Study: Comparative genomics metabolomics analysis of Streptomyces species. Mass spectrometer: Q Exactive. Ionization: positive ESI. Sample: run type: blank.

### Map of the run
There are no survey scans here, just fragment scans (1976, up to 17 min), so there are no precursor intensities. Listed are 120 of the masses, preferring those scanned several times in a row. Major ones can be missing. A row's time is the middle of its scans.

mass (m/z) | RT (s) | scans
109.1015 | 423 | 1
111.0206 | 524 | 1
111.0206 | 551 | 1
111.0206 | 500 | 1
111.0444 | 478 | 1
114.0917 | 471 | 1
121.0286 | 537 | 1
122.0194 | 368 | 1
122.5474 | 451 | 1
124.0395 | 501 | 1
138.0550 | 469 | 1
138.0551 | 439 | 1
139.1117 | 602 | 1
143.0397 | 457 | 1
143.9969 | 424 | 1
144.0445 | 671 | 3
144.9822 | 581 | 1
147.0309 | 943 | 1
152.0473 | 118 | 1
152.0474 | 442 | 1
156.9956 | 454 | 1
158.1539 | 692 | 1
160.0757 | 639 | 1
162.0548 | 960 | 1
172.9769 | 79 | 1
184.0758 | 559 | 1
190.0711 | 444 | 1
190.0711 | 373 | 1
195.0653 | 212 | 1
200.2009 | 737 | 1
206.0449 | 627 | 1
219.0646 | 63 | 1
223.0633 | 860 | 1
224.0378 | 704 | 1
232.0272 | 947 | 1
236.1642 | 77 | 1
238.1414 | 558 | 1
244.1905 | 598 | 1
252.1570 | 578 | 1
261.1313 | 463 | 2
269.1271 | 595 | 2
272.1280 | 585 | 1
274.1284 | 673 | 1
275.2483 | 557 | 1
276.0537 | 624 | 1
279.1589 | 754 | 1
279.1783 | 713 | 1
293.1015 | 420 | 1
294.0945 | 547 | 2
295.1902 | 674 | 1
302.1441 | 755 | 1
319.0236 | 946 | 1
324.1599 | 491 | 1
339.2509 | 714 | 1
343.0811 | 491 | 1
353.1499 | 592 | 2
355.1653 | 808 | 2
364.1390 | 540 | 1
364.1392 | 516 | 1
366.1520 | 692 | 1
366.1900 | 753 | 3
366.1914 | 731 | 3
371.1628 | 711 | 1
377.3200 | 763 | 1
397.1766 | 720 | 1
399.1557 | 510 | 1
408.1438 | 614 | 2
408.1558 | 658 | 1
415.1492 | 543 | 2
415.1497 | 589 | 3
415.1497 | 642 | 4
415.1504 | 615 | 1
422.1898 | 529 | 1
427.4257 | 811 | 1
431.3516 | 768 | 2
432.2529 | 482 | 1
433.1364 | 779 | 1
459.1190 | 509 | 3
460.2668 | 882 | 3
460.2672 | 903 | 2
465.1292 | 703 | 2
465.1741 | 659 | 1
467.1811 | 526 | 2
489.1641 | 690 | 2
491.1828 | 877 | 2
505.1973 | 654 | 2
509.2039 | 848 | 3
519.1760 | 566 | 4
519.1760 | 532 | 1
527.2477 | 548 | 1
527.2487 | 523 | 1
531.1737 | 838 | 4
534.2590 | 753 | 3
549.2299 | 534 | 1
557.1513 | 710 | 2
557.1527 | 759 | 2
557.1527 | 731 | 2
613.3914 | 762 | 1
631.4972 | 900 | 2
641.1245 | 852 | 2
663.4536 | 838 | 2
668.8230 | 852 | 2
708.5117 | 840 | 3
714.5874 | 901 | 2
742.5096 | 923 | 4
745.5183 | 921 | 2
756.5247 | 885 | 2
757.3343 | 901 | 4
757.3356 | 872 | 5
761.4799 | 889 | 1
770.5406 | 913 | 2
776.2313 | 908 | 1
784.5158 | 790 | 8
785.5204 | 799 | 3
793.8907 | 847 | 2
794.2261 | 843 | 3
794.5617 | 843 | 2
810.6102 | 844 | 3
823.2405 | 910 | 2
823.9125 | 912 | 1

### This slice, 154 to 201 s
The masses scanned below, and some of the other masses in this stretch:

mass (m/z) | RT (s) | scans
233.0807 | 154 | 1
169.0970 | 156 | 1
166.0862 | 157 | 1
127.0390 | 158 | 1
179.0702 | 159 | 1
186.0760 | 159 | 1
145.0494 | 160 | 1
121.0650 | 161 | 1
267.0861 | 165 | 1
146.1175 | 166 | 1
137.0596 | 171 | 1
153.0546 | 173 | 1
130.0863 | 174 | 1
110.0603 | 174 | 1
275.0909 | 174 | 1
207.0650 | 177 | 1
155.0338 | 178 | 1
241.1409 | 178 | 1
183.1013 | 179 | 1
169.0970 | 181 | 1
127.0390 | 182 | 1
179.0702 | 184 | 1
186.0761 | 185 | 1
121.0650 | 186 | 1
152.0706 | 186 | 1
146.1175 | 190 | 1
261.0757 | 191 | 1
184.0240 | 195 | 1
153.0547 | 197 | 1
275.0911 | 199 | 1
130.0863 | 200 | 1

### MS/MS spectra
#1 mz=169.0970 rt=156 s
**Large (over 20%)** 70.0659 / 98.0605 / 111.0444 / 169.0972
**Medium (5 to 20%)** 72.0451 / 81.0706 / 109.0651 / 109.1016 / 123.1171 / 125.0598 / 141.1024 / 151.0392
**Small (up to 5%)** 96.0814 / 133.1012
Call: Ion formula C8H13N2O2+; adduct and structure open.
Peaks: 169.0972 C8H13N2O2+ precursor; 141.1024 C7H13N2O+; 125.0598 C7H9O2+; 111.0444 C6H7O2+; 109.0651 C7H9O+; 98.0605 C5H8NO+; 96.0814 C6H10N+; 81.0706 C6H9+; 72.0451 C3H6NO+; 70.0659 C4H8N+

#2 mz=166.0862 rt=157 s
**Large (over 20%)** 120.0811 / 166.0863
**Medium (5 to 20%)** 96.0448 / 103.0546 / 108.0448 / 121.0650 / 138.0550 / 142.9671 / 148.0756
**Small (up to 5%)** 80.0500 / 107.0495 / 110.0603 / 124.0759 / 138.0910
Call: Ion formula C9H12NO2+; adduct and structure open.
Peaks: 166.0863 C9H12NO2+ precursor; 148.0756 C9H10NO+; 138.0550 C7H8NO2+; 124.0759 C7H10NO+; 121.0650 C8H9O+; 120.0811 C8H10N+; 110.0603 C6H8NO+; 108.0448 C6H6NO+; 103.0546 C8H7+; 96.0448 C5H6NO+; 80.0500 C5H6N+

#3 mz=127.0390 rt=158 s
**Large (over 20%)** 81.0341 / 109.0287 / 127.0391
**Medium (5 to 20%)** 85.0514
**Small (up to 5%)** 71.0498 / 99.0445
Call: Ion formula C6H7O3+; adduct and structure open.
Peaks: 127.0391 C6H7O3+ precursor; 109.0287 C6H5O2+; 81.0341 C5H5O+

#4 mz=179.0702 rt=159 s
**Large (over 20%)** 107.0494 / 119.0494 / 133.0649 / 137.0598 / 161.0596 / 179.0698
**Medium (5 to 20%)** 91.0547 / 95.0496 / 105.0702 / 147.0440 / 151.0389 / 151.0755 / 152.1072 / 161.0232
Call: Likely formula C10H10O3 ([M+H]+, ion C10H11O3+).
Peaks: 179.0698 C10H11O3+ precursor; 161.0596 C10H9O2+; 151.0755 C9H11O2+; 151.0389 C8H7O3+; 147.0440 C9H7O2+; 137.0598 C8H9O2+; 133.0649 C9H9O+; 119.0494 C8H7O+; 107.0494 C7H7O+; 105.0702 C8H9+; 95.0496 C6H7O+; 91.0547 C7H7+

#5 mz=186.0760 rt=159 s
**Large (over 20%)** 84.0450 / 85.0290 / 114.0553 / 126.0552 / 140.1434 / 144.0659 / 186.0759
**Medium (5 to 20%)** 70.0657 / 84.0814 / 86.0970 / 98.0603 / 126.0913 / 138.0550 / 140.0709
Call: Ion formula C8H12NO4+; adduct and structure open.
Peaks: 186.0759 C8H12NO4+ precursor; 144.0659 C6H10NO3+; 140.0709 C7H10NO2+; 138.0550 C7H8NO2+; 126.0552 C6H8NO2+; 114.0553 C5H8NO2+; 98.0603 C5H8NO+; 86.0970 C5H12N+; 85.0290 C4H5O2+; 84.0814 C5H10N+; 84.0450 C4H6NO+; 70.0657 C4H8N+

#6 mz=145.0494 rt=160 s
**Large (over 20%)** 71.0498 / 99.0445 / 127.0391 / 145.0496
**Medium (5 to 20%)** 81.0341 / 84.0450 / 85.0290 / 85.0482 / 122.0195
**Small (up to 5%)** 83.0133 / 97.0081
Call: Ion formula C6H9O4+; adduct and structure open.
Peaks: 145.0496 C6H9O4+ precursor; 127.0391 C6H7O3+; 99.0445 C5H7O2+; 85.0290 C4H5O2+; 81.0341 C5H5O+; 71.0498 C4H7O+

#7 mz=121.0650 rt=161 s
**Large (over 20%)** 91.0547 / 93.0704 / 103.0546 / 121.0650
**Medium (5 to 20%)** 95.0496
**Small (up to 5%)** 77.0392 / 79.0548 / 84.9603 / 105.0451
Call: Ion formula C8H9O+; adduct and structure open.
Peaks: 121.0650 C8H9O+ precursor; 103.0546 C8H7+; 95.0496 C6H7O+; 93.0704 C7H9+; 91.0547 C7H7+

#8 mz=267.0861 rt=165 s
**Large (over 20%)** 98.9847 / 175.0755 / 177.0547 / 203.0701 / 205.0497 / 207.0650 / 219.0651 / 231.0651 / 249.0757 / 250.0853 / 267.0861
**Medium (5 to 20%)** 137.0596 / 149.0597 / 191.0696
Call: Ion formula C13H15O6+; adduct and structure open.
Peaks: 267.0861 C13H15O6+ precursor; 249.0757 C13H13O5+; 231.0651 C13H11O4+; 219.0651 C12H11O4+; 207.0650 C11H11O4+; 205.0497 C11H9O4+; 203.0701 C12H11O3+; 177.0547 C10H9O3+; 175.0755 C11H11O2+; 149.0597 C9H9O2+; 137.0596 C8H9O2+

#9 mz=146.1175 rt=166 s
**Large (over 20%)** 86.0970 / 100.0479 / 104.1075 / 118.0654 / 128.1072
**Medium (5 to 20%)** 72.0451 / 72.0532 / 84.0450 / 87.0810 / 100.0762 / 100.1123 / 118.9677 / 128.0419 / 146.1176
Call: Ion formula C7H16NO2+; adduct and structure open.
Peaks: 146.1176 C7H16NO2+ precursor; 128.1072 C7H14NO+; 104.1075 C5H14NO+; 100.1123 C6H14N+; 100.0762 C5H10NO+; 87.0810 C5H11O+; 86.0970 C5H12N+; 84.0450 C4H6NO+; 72.0451 C3H6NO+

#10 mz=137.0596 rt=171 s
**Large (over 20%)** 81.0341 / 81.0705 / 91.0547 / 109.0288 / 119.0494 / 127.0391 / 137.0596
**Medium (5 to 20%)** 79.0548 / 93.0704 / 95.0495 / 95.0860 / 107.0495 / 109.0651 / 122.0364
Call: Ion formula C8H9O2+; adduct and structure open.
Peaks: 137.0596 C8H9O2+ precursor; 122.0364 C7H6O2+•; 119.0494 C8H7O+; 109.0651 C7H9O+; 109.0288 C6H5O2+; 107.0495 C7H7O+; 95.0495 C6H7O+; 93.0704 C7H9+; 91.0547 C7H7+; 81.0705 C6H9+; 81.0341 C5H5O+; 79.0548 C6H7+

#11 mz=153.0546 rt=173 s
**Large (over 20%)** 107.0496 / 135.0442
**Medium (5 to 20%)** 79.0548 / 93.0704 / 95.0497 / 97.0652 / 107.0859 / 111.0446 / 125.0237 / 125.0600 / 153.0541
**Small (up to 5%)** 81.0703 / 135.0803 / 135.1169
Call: Ion formula C8H9O3+; adduct and structure open.
Peaks: 153.0541 C8H9O3+ precursor; 135.0442 C8H7O2+; 125.0600 C7H9O2+; 125.0237 C6H5O3+; 111.0446 C6H7O2+; 107.0496 C7H7O+; 97.0652 C6H9O+; 95.0497 C6H7O+; 81.0703 C6H9+; 79.0548 C6H7+

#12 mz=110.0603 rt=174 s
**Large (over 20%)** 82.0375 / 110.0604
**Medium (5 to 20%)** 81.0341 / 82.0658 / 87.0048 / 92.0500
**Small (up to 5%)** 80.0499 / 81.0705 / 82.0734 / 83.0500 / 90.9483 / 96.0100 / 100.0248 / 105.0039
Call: Likely formula C6H7NO ([M+H]+, ion C6H8NO+).

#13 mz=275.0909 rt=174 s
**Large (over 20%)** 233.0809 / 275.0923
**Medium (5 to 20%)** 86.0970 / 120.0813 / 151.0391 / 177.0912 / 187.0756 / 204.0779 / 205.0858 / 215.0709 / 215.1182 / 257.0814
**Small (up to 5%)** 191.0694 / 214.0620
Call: Ion formula C15H15O5+; adduct and structure open.
Peaks: 275.0923 C15H15O5+ precursor; 257.0814 C15H13O4+; 233.0809 C13H13O4+; 215.0709 C13H11O3+; 205.0858 C12H13O3+; 187.0756 C12H11O2+; 177.0912 C11H13O2+; 151.0391 C8H7O3+

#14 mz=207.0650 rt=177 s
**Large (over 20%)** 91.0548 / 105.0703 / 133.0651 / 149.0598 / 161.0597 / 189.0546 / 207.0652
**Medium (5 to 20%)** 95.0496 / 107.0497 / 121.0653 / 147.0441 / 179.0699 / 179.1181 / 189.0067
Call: Ion formula C11H11O4+; adduct and structure open.
Peaks: 207.0652 C11H11O4+ precursor; 189.0546 C11H9O3+; 179.0699 C10H11O3+; 161.0597 C10H9O2+; 149.0598 C9H9O2+; 147.0441 C9H7O2+; 133.0651 C9H9O+; 121.0653 C8H9O+; 107.0497 C7H7O+; 105.0703 C8H9+; 95.0496 C6H7O+; 91.0548 C7H7+

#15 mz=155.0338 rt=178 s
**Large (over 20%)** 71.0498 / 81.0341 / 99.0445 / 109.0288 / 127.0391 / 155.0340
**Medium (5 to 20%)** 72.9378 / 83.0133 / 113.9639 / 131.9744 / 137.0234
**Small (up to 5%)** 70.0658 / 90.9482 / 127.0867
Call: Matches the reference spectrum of patulin. Formula C7H6O4, ion [M+H]+, structure O=C1C=C2C(=CCOC2O)O1.
Peaks: 155.0340 C7H7O4+ precursor; 137.0234 C7H5O3+; 127.0391 C6H7O3+; 109.0288 C6H5O2+; 99.0445 C5H7O2+; 83.0133 C4H3O2+; 81.0341 C5H5O+; 71.0498 C4H7O+

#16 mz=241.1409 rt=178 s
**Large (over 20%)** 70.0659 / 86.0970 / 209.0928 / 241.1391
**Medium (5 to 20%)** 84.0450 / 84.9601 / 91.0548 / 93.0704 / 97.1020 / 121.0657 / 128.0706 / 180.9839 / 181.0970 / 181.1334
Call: Fragments with one fitting formula: 97.1020 C7H13+. No confident formula. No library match.

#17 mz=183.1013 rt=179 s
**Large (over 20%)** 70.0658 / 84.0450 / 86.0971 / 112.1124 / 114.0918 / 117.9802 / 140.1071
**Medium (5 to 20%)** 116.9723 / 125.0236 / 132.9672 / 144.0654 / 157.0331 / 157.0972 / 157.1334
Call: Fragments with one fitting formula: 125.0236 C6H5O3+, 114.0918 C6H12NO+. No confident formula. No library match.

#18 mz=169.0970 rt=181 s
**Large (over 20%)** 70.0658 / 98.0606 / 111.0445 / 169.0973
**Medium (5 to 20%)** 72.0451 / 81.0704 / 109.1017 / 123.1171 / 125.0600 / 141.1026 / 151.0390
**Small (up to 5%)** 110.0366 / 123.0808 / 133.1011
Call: Ion formula C8H13N2O2+; adduct and structure open.
Peaks: 169.0973 C8H13N2O2+ precursor; 141.1026 C7H13N2O+; 125.0600 C7H9O2+; 111.0445 C6H7O2+; 98.0606 C5H8NO+; 81.0704 C6H9+; 72.0451 C3H6NO+; 70.0658 C4H8N+

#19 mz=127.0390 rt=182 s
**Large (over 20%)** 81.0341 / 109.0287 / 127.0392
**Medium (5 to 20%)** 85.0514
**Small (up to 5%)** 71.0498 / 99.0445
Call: Ion formula C6H7O3+; adduct and structure open.
Peaks: 127.0392 C6H7O3+ precursor; 109.0287 C6H5O2+; 81.0341 C5H5O+

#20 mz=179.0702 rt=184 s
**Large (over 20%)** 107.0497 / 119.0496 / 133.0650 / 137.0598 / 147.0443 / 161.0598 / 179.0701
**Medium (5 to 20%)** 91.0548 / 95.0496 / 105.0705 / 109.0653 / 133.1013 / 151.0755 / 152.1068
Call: Ion formula C10H11O3+; adduct and structure open. This scan alone may not settle the call.
Peaks: 179.0701 C10H11O3+ precursor; 161.0598 C10H9O2+; 151.0755 C9H11O2+; 147.0443 C9H7O2+; 137.0598 C8H9O2+; 133.0650 C9H9O+; 119.0496 C8H7O+; 109.0653 C7H9O+; 107.0497 C7H7O+; 105.0705 C8H9+; 95.0496 C6H7O+; 91.0548 C7H7+

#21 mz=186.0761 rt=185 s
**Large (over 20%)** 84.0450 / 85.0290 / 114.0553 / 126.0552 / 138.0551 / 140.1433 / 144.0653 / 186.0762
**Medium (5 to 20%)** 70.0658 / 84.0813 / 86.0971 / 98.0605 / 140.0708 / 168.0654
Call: Ion formula C8H12NO4+; adduct and structure open.
Peaks: 186.0762 C8H12NO4+ precursor; 168.0654 C8H10NO3+; 144.0653 C6H10NO3+; 140.0708 C7H10NO2+; 138.0551 C7H8NO2+; 126.0552 C6H8NO2+; 114.0553 C5H8NO2+; 98.0605 C5H8NO+; 86.0971 C5H12N+; 85.0290 C4H5O2+; 84.0813 C5H10N+; 84.0450 C4H6NO+; 70.0658 C4H8N+

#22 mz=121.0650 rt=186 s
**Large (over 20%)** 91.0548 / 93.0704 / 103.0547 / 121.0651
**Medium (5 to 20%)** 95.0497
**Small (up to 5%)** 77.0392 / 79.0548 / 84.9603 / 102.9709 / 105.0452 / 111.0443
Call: Ion formula C8H9O+; adduct and structure open.
Peaks: 121.0651 C8H9O+ precursor; 103.0547 C8H7+; 95.0497 C6H7O+; 93.0704 C7H9+; 91.0548 C7H7+

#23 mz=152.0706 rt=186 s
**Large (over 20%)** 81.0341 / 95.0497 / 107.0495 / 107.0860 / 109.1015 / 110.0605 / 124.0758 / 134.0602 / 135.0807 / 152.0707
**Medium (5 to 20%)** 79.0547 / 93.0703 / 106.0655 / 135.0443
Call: Ion formula C8H10NO2+; adduct and structure open.
Peaks: 152.0707 C8H10NO2+ precursor; 135.0443 C8H7O2+; 134.0602 C8H8NO+; 124.0758 C7H10NO+; 110.0605 C6H8NO+; 107.0495 C7H7O+; 106.0655 C7H8N+; 95.0497 C6H7O+; 93.0703 C7H9+; 81.0341 C5H5O+; 79.0547 C6H7+

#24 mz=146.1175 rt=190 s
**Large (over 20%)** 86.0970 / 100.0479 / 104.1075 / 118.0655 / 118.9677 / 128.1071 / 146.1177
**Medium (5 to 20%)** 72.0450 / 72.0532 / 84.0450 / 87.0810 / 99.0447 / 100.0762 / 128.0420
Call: Ion formula C7H16NO2+; adduct and structure open.
Peaks: 146.1177 C7H16NO2+ precursor; 128.1071 C7H14NO+; 104.1075 C5H14NO+; 100.0762 C5H10NO+; 87.0810 C5H11O+; 86.0970 C5H12N+; 84.0450 C4H6NO+; 72.0450 C3H6NO+

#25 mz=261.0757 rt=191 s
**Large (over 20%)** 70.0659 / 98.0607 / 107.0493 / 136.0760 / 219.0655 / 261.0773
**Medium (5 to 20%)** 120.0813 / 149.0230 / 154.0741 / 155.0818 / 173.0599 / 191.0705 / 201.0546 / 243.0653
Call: Mass differences fit H2O to 243.0653, C2H2O to 219.0655. Fragments with one fitting formula: 155.0818 C7H11N2O2+, 107.0493 C7H7O+, 98.0607 C5H8NO+, 70.0659 C4H8N+. Possible markers: 70.0659 (proline immonium). No confident formula. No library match.

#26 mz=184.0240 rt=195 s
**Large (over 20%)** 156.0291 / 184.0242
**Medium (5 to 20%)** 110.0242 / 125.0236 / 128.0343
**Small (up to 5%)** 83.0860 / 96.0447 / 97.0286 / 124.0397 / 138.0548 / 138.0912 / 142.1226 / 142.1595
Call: Likely formula C7H5NO5 ([M+H]+, ion C7H6NO5+).
Peaks: 184.0242 C7H6NO5+ precursor; 156.0291 C6H6NO4+; 128.0343 C5H6NO3+; 125.0236 C6H5O3+; 110.0242 C5H4NO2+
Possible structures for C7H5NO5 [M+H]+ (probability): Chelidamic acid, O=C(O)c1cc(=O)cc(C(=O)O)[nH]1 12%; 6-formyloxy-4-oxo-1H-pyridine-2-carboxylic acid, O=COc1cc(=O)cc(C(=O)O)[nH]1 4%; Enaminomycin A, NC1=C(C(=O)O)C(=O)C2OC2C1=O 4%; other 80%

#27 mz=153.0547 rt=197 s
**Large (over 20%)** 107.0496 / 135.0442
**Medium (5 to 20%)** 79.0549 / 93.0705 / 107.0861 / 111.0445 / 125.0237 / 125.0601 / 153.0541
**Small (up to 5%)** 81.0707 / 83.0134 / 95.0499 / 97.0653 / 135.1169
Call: Ion formula C8H9O3+; adduct and structure open.
Peaks: 153.0541 C8H9O3+ precursor; 135.0442 C8H7O2+; 125.0601 C7H9O2+; 125.0237 C6H5O3+; 111.0445 C6H7O2+; 107.0496 C7H7O+; 95.0499 C6H7O+; 81.0707 C6H9+; 79.0549 C6H7+

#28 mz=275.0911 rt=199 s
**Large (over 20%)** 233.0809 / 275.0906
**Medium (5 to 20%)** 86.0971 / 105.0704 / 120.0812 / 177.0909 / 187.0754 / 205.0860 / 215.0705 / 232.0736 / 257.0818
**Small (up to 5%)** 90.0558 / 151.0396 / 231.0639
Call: Ion formula C15H15O5+; adduct and structure open.
Peaks: 275.0906 C15H15O5+ precursor; 257.0818 C15H13O4+; 233.0809 C13H13O4+; 215.0705 C13H11O3+; 205.0860 C12H13O3+; 187.0754 C12H11O2+; 177.0909 C11H13O2+; 151.0396 C8H7O3+; 105.0704 C8H9+

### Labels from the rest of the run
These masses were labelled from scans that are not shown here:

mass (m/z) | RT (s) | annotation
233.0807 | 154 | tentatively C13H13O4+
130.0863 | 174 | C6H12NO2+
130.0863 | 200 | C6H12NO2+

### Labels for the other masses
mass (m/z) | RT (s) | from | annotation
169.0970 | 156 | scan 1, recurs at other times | C8H13N2O2+ (perhaps background, or a peak's tail)
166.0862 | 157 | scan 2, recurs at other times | C9H12NO2+ (perhaps background, or a peak's tail)
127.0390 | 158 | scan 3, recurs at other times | C6H7O3+ (perhaps background, or a peak's tail)
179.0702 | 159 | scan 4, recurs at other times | probably C10H10O3 [M+H]+ (perhaps background, or a peak's tail)
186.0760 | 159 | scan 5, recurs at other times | C8H12NO4+ (perhaps background, or a peak's tail)
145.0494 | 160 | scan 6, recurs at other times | C6H9O4+ (perhaps background, or a peak's tail)
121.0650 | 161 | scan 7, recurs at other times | C8H9O+ (perhaps background, or a peak's tail)
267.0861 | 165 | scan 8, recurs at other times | C13H15O6+ (perhaps background, or a peak's tail)
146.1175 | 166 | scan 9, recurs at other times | C7H16NO2+ (perhaps background, or a peak's tail)
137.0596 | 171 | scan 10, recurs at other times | C8H9O2+ (perhaps background, or a peak's tail)
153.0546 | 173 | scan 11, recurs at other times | C8H9O3+ (perhaps background, or a peak's tail)
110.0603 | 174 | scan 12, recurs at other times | probably C6H7NO [M+H]+ (perhaps background, or a peak's tail)
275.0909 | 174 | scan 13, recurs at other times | C15H15O5+ (perhaps background, or a peak's tail)
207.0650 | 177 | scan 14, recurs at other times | C11H11O4+ (perhaps background, or a peak's tail)
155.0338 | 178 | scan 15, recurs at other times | putatively patulin, C7H6O4 [M+H]+ (perhaps background, or a peak's tail)
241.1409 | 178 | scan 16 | not assigned
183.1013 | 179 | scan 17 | not assigned
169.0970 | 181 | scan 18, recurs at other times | C8H13N2O2+ (perhaps background, or a peak's tail)
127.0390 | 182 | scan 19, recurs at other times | C6H7O3+ (perhaps background, or a peak's tail)
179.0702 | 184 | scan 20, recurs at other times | probably C10H11O3+ (perhaps background, or a peak's tail)
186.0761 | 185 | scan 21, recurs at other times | C8H12NO4+ (perhaps background, or a peak's tail)
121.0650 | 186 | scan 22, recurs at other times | C8H9O+ (perhaps background, or a peak's tail)
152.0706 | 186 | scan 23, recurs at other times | C8H10NO2+ (perhaps background, or a peak's tail)
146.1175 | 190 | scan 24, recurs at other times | C7H16NO2+ (perhaps background, or a peak's tail)
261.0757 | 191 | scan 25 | not assigned
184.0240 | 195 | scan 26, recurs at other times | probably C7H5NO5 [M+H]+ (perhaps background, or a peak's tail)
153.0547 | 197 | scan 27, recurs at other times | C8H9O3+ (perhaps background, or a peak's tail)
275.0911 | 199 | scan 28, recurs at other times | C15H15O5+ (perhaps background, or a peak's tail)